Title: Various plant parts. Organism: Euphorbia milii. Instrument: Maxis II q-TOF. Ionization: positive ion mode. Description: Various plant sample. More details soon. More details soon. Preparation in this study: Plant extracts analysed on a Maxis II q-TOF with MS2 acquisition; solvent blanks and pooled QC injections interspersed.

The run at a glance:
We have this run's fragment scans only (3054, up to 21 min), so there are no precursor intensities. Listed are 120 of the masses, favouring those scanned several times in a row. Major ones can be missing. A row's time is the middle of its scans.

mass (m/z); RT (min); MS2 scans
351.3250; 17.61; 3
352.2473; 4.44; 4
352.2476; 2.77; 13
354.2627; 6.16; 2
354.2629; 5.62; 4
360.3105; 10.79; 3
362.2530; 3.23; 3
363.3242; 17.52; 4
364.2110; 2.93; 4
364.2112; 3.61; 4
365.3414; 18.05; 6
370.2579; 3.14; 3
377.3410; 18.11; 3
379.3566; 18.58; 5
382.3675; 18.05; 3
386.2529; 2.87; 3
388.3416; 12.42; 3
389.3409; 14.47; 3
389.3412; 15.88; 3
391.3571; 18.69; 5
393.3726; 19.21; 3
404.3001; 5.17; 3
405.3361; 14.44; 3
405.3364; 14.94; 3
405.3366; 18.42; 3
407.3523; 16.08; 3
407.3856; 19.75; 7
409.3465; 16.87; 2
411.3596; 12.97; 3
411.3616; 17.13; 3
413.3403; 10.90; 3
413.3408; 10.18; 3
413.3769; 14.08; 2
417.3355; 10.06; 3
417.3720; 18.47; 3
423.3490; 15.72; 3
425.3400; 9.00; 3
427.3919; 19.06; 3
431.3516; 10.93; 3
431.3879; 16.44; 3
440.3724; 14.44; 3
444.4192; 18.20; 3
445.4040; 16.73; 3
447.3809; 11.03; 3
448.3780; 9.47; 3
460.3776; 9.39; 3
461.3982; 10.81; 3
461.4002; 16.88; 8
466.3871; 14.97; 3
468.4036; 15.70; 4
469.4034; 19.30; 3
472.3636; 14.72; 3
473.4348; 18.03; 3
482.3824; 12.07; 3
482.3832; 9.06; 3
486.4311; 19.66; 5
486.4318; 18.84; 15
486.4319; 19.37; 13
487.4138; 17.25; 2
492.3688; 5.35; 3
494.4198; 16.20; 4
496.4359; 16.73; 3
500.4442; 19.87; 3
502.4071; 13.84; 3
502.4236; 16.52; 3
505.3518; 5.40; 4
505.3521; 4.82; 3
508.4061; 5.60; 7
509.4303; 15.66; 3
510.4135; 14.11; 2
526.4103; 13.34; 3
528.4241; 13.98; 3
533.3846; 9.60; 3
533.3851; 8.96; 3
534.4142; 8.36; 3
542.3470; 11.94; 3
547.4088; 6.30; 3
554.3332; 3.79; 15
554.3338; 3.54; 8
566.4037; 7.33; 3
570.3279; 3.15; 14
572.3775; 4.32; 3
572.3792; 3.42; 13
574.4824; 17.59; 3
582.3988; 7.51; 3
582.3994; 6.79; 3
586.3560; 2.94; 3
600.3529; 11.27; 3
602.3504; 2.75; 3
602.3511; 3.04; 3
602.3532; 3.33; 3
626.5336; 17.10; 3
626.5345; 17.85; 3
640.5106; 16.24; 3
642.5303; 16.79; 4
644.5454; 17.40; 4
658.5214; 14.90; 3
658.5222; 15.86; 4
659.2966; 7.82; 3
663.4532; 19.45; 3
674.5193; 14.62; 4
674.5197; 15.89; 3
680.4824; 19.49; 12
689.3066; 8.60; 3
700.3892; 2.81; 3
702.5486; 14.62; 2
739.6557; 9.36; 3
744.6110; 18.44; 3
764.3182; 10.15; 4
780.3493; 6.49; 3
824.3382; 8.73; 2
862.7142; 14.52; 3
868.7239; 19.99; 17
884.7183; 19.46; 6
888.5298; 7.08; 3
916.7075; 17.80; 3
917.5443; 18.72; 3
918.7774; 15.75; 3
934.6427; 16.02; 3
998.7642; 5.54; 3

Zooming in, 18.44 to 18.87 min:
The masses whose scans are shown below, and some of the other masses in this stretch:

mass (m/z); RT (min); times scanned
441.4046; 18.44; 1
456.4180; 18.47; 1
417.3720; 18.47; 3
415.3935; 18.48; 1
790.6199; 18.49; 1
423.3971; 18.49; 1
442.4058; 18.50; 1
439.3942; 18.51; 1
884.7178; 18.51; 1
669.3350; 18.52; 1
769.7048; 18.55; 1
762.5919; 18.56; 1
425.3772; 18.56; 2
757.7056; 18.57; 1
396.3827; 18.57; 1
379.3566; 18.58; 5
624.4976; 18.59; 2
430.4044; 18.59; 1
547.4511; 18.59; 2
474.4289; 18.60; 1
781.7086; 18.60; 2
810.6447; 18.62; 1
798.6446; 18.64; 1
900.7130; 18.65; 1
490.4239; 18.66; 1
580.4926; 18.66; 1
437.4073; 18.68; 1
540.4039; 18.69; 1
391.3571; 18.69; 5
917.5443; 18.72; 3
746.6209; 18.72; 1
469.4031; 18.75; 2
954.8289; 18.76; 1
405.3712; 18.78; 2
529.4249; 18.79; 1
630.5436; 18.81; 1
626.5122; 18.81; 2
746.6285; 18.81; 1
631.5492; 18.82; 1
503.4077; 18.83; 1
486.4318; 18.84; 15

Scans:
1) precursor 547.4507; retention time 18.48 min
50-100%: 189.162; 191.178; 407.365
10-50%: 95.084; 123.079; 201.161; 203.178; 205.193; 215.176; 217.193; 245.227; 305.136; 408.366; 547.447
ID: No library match. Tentative formulas, best first: C38H59O2+ 0.62. If C38H59O2+: assigned product ions: 407.365 C30H47+, 245.227 C18H29+, 217.193 C16H25+, 205.193 C15H25+, 203.178 C15H23+, 201.161 C15H21+, 191.178 C14H23+, 189.162 C14H21+, 123.079 C8H11O+, 95.084 C7H11+.

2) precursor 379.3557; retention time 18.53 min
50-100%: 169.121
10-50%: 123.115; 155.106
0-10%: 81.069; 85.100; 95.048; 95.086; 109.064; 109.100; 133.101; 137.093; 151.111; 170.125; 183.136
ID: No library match. Tentative formulas, best first: C25H47O2+ 0.69. If C25H47O2+: fragment formulas: 169.121 C10H17O2+, 155.106 C9H15O2+, 151.111 C10H15O+, 123.115 C9H15+, 109.100 C8H13+, 81.069 C6H9+.

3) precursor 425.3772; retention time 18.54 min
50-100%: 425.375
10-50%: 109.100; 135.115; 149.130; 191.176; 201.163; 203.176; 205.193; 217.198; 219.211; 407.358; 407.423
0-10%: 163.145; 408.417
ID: Composition C30H49O+; not identified further.

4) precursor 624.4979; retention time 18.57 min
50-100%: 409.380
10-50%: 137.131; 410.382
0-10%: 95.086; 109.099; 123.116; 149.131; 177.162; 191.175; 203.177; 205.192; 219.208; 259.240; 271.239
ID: Ion C40H66NO4+, likely [M+NH4]+ of C40H62O4; structure open. Class: Prenol lipids.
Peak formulas, by exact mass: 95.086: C7H11+; 109.099: C8H13+; 123.116: C9H15+; 137.131: C10H17+; 177.162: C13H21+; 203.177: C15H23+; 259.240: C19H31+; 271.239: C20H31+; 409.380: C30H49+

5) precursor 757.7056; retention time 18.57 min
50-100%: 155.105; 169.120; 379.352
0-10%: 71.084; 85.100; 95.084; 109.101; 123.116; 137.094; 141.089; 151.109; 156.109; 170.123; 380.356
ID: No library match. Tentative formulas, best first: C50H93O4+ 0.65. Top candidate: [M+H]+ of C50H92O4. If C50H93O4+: peaks explained: 379.352 C25H47O2+, 169.120 C10H17O2+, 155.105 C9H15O2+, 141.089 C8H13O2+, 123.116 C9H15+, 109.101 C8H13+.

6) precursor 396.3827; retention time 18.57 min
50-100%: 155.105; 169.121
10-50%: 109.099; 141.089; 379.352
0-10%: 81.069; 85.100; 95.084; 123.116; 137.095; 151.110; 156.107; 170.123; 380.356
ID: Level 4: C25H49NO2 | [M+H]+.
Peak formulas, by exact mass: 109.099: C8H13+; 123.116: C9H15+; 141.089: C8H13O2+; 151.110: C10H15O+; 155.105: C9H15O2+; 169.121: C10H17O2+; 379.352: C25H47O2+ (NH3 lost)

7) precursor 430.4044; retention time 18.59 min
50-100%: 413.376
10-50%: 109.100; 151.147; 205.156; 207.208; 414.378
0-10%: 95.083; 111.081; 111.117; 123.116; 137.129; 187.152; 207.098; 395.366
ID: C29H52NO+ fits the precursor's mass; [M+H]+ of C29H51NO. Structure not assigned.
Peak formulas, by exact mass: 95.083: C7H11+; 109.100: C8H13+; 111.081: C7H11O+; 111.117: C8H15+; 123.116: C9H15+; 151.147: C11H19+; 205.156: C14H21O+; 207.208: C15H27+; 413.376: C29H49O+ (NH3 lost)

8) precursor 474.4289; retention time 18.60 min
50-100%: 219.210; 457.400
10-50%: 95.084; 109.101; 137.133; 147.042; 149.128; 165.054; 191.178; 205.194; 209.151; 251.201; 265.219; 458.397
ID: Ion C31H56NO2+, likely [M+NH4]+ of C31H52O2; structure open.
Peak formulas, by exact mass: 95.084: C7H11+; 109.101: C8H13+; 137.133: C10H17+; 191.178: C14H23+; 205.194: C15H25+; 219.210: C16H27+; 251.201: C16H27O2+; 265.219: C17H29O2+; 457.400: C31H53O2+ (NH3 lost); 458.397: C30H52NO2+ (CH4 lost)

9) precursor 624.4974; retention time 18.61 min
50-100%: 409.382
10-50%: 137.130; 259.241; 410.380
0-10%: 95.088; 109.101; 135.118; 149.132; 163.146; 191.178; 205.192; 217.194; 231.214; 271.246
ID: Ion C40H66NO4+, likely [M+NH4]+ of C40H62O4; structure open. Class: Prenol lipids.
Peak formulas, by exact mass: 109.101: C8H13+; 135.118: C10H15+; 137.130: C10H17+; 163.146: C12H19+; 191.178: C14H23+; 217.194: C16H25+; 259.241: C19H31+; 409.382: C30H49+; 410.380: C29H48N+

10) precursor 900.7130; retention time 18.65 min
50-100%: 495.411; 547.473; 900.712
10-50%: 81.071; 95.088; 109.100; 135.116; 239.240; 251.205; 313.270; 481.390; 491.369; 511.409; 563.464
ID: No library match. No formula scored well. Fragments with one fitting formula: 81.071 C6H9+.

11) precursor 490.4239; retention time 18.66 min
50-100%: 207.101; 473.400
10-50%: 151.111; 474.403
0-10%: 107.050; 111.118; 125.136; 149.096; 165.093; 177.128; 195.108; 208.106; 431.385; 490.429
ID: [M+NH4]+ of C31H52O3; probably alpha-TOCHOPHERYL ACETATE, CC(=O)Oc1c(C)c(C)c2c(c1C)CCC(C)(CCCC(C)CCCC(C)CCCC(C)C)O2 or a near isomer. Class: Prenol lipids.
Peak formulas, by exact mass: 151.111: C10H15O+; 207.101: C12H15O3+; 473.400: C31H53O3+ (NH3 lost); 490.429: precursor

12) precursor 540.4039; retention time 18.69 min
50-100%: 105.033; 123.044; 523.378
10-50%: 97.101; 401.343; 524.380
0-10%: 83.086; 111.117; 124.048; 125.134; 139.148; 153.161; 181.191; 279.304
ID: Ion C34H54NO4+, likely [M+NH4]+ of C34H50O4; structure open.
Peak formulas, by exact mass: 83.086: C6H11+; 97.101: C7H13+; 105.033: C7H5O+; 111.117: C8H15+; 123.044: C7H7O2+; 125.134: C9H17+; 279.304: C20H39+; 401.343: C27H45O2+ (C7H9NO2 lost); 523.378: C34H51O4+ (NH3 lost)

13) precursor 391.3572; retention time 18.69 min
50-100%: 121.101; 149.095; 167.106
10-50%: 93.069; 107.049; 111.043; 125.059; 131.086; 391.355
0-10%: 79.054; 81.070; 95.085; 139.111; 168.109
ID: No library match. Tentative formulas, best first: C26H47O2+ 0.78. If C26H47O2+: assigned ions: 167.106 C10H15O2+, 149.095 C10H13O+, 139.111 C9H15O+, 131.086 C10H11+, 125.059 C7H9O2+, 111.043 C6H7O2+, 107.049 C7H7O+, 95.085 C7H11+, 93.069 C7H9+, 81.070 C6H9+, 79.054 C6H7+.

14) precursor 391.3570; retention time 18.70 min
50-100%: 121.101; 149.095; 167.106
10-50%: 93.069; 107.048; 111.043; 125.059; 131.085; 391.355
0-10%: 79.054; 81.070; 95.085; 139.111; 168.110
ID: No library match. Tentative formulas, best first: C26H47O2+ 0.71. If C26H47O2+: fragment formulas: 167.106 C10H15O2+, 149.095 C10H13O+, 139.111 C9H15O+, 131.085 C10H11+, 125.059 C7H9O2+, 111.043 C6H7O2+, 107.048 C7H7O+, 95.085 C7H11+, 93.069 C7H9+, 81.070 C6H9+, 79.054 C6H7+.

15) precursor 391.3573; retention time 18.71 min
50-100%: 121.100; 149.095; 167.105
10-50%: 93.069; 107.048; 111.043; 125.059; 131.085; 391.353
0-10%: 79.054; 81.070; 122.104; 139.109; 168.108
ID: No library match. Tentative formulas, best first: C26H47O2+ 0.80. If C26H47O2+: peaks explained: 167.105 C10H15O2+, 149.095 C10H13O+, 131.085 C10H11+, 125.059 C7H9O2+, 111.043 C6H7O2+, 107.048 C7H7O+, 93.069 C7H9+, 81.070 C6H9+, 79.054 C6H7+.

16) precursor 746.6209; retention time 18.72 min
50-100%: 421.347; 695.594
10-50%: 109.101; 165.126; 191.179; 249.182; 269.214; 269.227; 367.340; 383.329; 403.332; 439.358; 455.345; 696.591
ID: Ion formula probably C46H84NO6+. A better scan would help confirm this.
Peak formulas, by exact mass: 109.101: C8H13+; 165.126: C11H17O+; 191.179: C14H23+; 249.182: C16H25O2+; 269.227: C20H29+; 383.329: C27H43O+; 403.332: C30H43+; 421.347: C23H49O6+; 696.591: C45H78NO4+

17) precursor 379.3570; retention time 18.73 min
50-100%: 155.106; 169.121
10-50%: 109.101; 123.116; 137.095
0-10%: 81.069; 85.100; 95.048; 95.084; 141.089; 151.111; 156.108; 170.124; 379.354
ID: Elutes with scan 6, and the two masses fit one molecule, C25H49NO2, as [M+H]+ there and [M+H-NH3]+ here. Going by this scan only: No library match. Tentative formulas, best first: C25H47O2+ 0.77. If C25H47O2+: fragment formulas: 169.121 C10H17O2+, 155.106 C9H15O2+, 151.111 C10H15O+, 141.089 C8H13O2+, 137.095 C9H13O+, 123.116 C9H15+, 109.101 C8H13+, 95.084 C7H11+, 81.069 C6H9+.

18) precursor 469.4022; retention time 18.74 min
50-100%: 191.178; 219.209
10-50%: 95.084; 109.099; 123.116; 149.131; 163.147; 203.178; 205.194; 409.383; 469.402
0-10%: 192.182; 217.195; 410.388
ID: Composition C32H53O2+; not identified further. Class: Prenol lipids.
Peak formulas, by exact mass: 95.084: C7H11+; 109.099: C8H13+; 123.116: C9H15+; 163.147: C12H19+; 191.178: C14H23+; 203.178: C15H23+; 205.194: C15H25+; 217.195: C16H25+; 219.209: C16H27+; 409.383: C30H49+ (C2H4O2 lost); 469.402: precursor

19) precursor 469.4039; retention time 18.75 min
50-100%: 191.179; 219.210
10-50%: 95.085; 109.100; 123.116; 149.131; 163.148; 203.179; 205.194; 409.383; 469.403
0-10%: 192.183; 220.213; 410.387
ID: Composition C32H53O2+; not identified further. Class: Prenol lipids.
Peak formulas, by exact mass: 95.085: C7H11+; 109.100: C8H13+; 123.116: C9H15+; 163.148: C12H19+; 191.179: C14H23+; 203.179: C15H23+; 205.194: C15H25+; 219.210: C16H27+; 409.383: C30H49+ (C2H4O2 lost); 469.403: precursor

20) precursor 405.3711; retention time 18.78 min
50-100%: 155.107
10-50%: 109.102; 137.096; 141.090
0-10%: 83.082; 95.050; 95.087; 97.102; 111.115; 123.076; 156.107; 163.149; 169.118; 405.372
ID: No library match. Tentative formulas, best first: C27H49O2+ 0.76. If C27H49O2+: fragment formulas: 155.107 C9H15O2+, 141.090 C8H13O2+, 137.096 C9H13O+, 111.115 C8H15+, 109.102 C8H13+, 97.102 C7H13+, 95.087 C7H11+.

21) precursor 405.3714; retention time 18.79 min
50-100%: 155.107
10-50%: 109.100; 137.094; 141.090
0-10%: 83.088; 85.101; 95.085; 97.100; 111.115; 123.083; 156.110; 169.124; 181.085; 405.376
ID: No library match. Tentative formulas, best first: C27H49O2+ 0.85. If C27H49O2+: assigned ions: 155.107 C9H15O2+, 141.090 C8H13O2+, 137.094 C9H13O+, 109.100 C8H13+, 95.085 C7H11+.

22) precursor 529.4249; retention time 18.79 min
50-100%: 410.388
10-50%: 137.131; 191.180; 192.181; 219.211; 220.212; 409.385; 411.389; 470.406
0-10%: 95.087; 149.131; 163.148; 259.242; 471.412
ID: Ion formula probably C31H61O4S+.
Peak formulas, by exact mass: 95.087: C7H11+; 137.131: C10H17+; 163.148: C12H19+; 191.180: C14H23+; 219.211: C16H27+; 259.242: C19H31+

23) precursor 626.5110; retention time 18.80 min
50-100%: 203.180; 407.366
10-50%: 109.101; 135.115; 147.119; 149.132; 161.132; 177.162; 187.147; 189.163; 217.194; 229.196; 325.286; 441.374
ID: Ion C40H68NO4+, likely [M+NH4]+ of C40H64O4; structure open.
Peak formulas, by exact mass: 109.101: C8H13+; 135.115: C10H15+; 177.162: C13H21+; 187.147: C14H19+; 189.163: C14H21+; 203.180: C15H23+; 217.194: C16H25+; 229.196: C17H25+; 325.286: C24H37+; 407.366: C30H47+; 441.374: C30H49O2+ (C10H19NO2 lost)

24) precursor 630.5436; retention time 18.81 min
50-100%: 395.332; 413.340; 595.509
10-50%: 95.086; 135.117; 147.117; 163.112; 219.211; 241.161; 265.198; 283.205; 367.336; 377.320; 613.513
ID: Ion formula probably C40H72NO4+.
Peak formulas, by exact mass: 95.086: C7H11+; 135.117: C10H15+; 147.117: C11H15+; 163.112: C11H15O+; 219.211: C16H27+; 241.161: C17H21O+; 283.205: C20H27O+; 367.336: C27H43+; 413.340: C28H45O2+; 595.509: C40H67O3+ (H2O + NH3 lost); 613.513: C40H69O4+ (NH3 lost)

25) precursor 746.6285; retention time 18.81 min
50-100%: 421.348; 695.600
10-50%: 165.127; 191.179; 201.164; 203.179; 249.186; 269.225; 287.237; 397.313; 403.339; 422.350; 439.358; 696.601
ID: Ion C46H84NO6+, likely [M+NH4]+ of C46H80O6; structure open.
Peak formulas, by exact mass: 165.127: C11H17O+; 191.179: C14H23+; 201.164: C15H21+; 203.179: C15H23+; 249.186: C16H25O2+; 269.225: C20H29+; 287.237: C20H31O+; 397.313: C27H41O2+; 421.348: C23H49O6+

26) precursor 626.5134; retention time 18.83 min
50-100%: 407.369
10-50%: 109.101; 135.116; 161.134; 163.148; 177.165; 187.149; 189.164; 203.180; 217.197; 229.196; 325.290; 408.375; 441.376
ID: Ion C40H68NO4+, likely [M+NH4]+ of C40H64O4; structure open.
Peak formulas, by exact mass: 109.101: C8H13+; 135.116: C10H15+; 163.148: C12H19+; 177.165: C13H21+; 187.149: C14H19+; 189.164: C14H21+; 203.180: C15H23+; 217.197: C16H25+; 229.196: C17H25+; 325.290: C24H37+; 407.369: C30H47+; 441.376: C30H49O2+ (C10H19NO2 lost)

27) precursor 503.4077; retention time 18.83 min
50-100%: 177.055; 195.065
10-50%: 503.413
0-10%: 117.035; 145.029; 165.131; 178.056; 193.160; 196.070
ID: Composition C32H55O4+; not identified further. Class: Cinnamic acids and derivatives.
Peak formulas, by exact mass: 177.055: C10H9O3+; 195.065: C10H11O4+; 503.413: precursor

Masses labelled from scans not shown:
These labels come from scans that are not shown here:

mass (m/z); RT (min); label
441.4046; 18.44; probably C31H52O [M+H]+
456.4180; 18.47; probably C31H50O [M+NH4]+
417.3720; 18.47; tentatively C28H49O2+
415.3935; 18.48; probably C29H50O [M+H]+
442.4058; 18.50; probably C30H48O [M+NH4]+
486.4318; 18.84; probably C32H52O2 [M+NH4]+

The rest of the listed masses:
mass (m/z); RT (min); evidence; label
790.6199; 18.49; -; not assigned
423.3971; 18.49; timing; probably [M+H-H2O]+ of the molecule that gives 441.4046 (C31H52O)
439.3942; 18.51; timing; probably [M+H]+ of the molecule that gives 456.4180 (C31H50O)
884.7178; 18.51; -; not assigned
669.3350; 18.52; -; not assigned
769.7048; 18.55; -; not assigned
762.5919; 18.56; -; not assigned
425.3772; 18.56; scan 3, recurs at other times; probably C30H49O+ (perhaps background, or a peak's tail)
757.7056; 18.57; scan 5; not assigned
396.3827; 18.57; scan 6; probably C25H49NO2 [M+H]+
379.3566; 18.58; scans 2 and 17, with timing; probably [M+H-NH3]+ of the molecule that gives 396.3827 (C25H49NO2)
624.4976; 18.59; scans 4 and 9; probably C40H62O4 [M+NH4]+
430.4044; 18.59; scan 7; probably C29H51NO [M+H]+
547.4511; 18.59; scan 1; not assigned
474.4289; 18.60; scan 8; probably C31H52O2 [M+NH4]+
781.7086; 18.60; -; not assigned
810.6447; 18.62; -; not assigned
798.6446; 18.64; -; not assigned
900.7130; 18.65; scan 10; not assigned
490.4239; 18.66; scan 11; likely alpha-TOCHOPHERYL ACETATE or an isomer, C31H52O3 [M+NH4]+
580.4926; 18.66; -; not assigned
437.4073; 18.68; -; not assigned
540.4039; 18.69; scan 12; probably C34H50O4 [M+NH4]+
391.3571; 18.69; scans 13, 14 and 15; not assigned
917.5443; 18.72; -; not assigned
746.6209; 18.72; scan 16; tentatively C46H84NO6+
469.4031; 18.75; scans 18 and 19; C32H53O2+
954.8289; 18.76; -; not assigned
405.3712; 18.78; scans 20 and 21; not assigned
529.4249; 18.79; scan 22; tentatively C31H61O4S+
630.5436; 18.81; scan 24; tentatively C40H72NO4+
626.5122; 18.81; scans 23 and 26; probably C40H64O4 [M+NH4]+
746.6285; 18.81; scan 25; probably C46H80O6 [M+NH4]+
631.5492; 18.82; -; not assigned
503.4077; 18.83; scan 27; C32H55O4+

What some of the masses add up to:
- At 18.44 min, 2 masses probably come from one molecule, C31H52O: 441.4046 [M+H]+ and 423.3971 [M+H-H2O]+.
- At 18.47 min, 2 masses probably come from one molecule, C31H50O: 456.4180 [M+NH4]+ and 439.3942 [M+H]+.
- At 18.57 min, 2 masses probably come from one molecule, C25H49NO2: 396.3827 [M+H]+ and 379.3566 [M+H-NH3]+.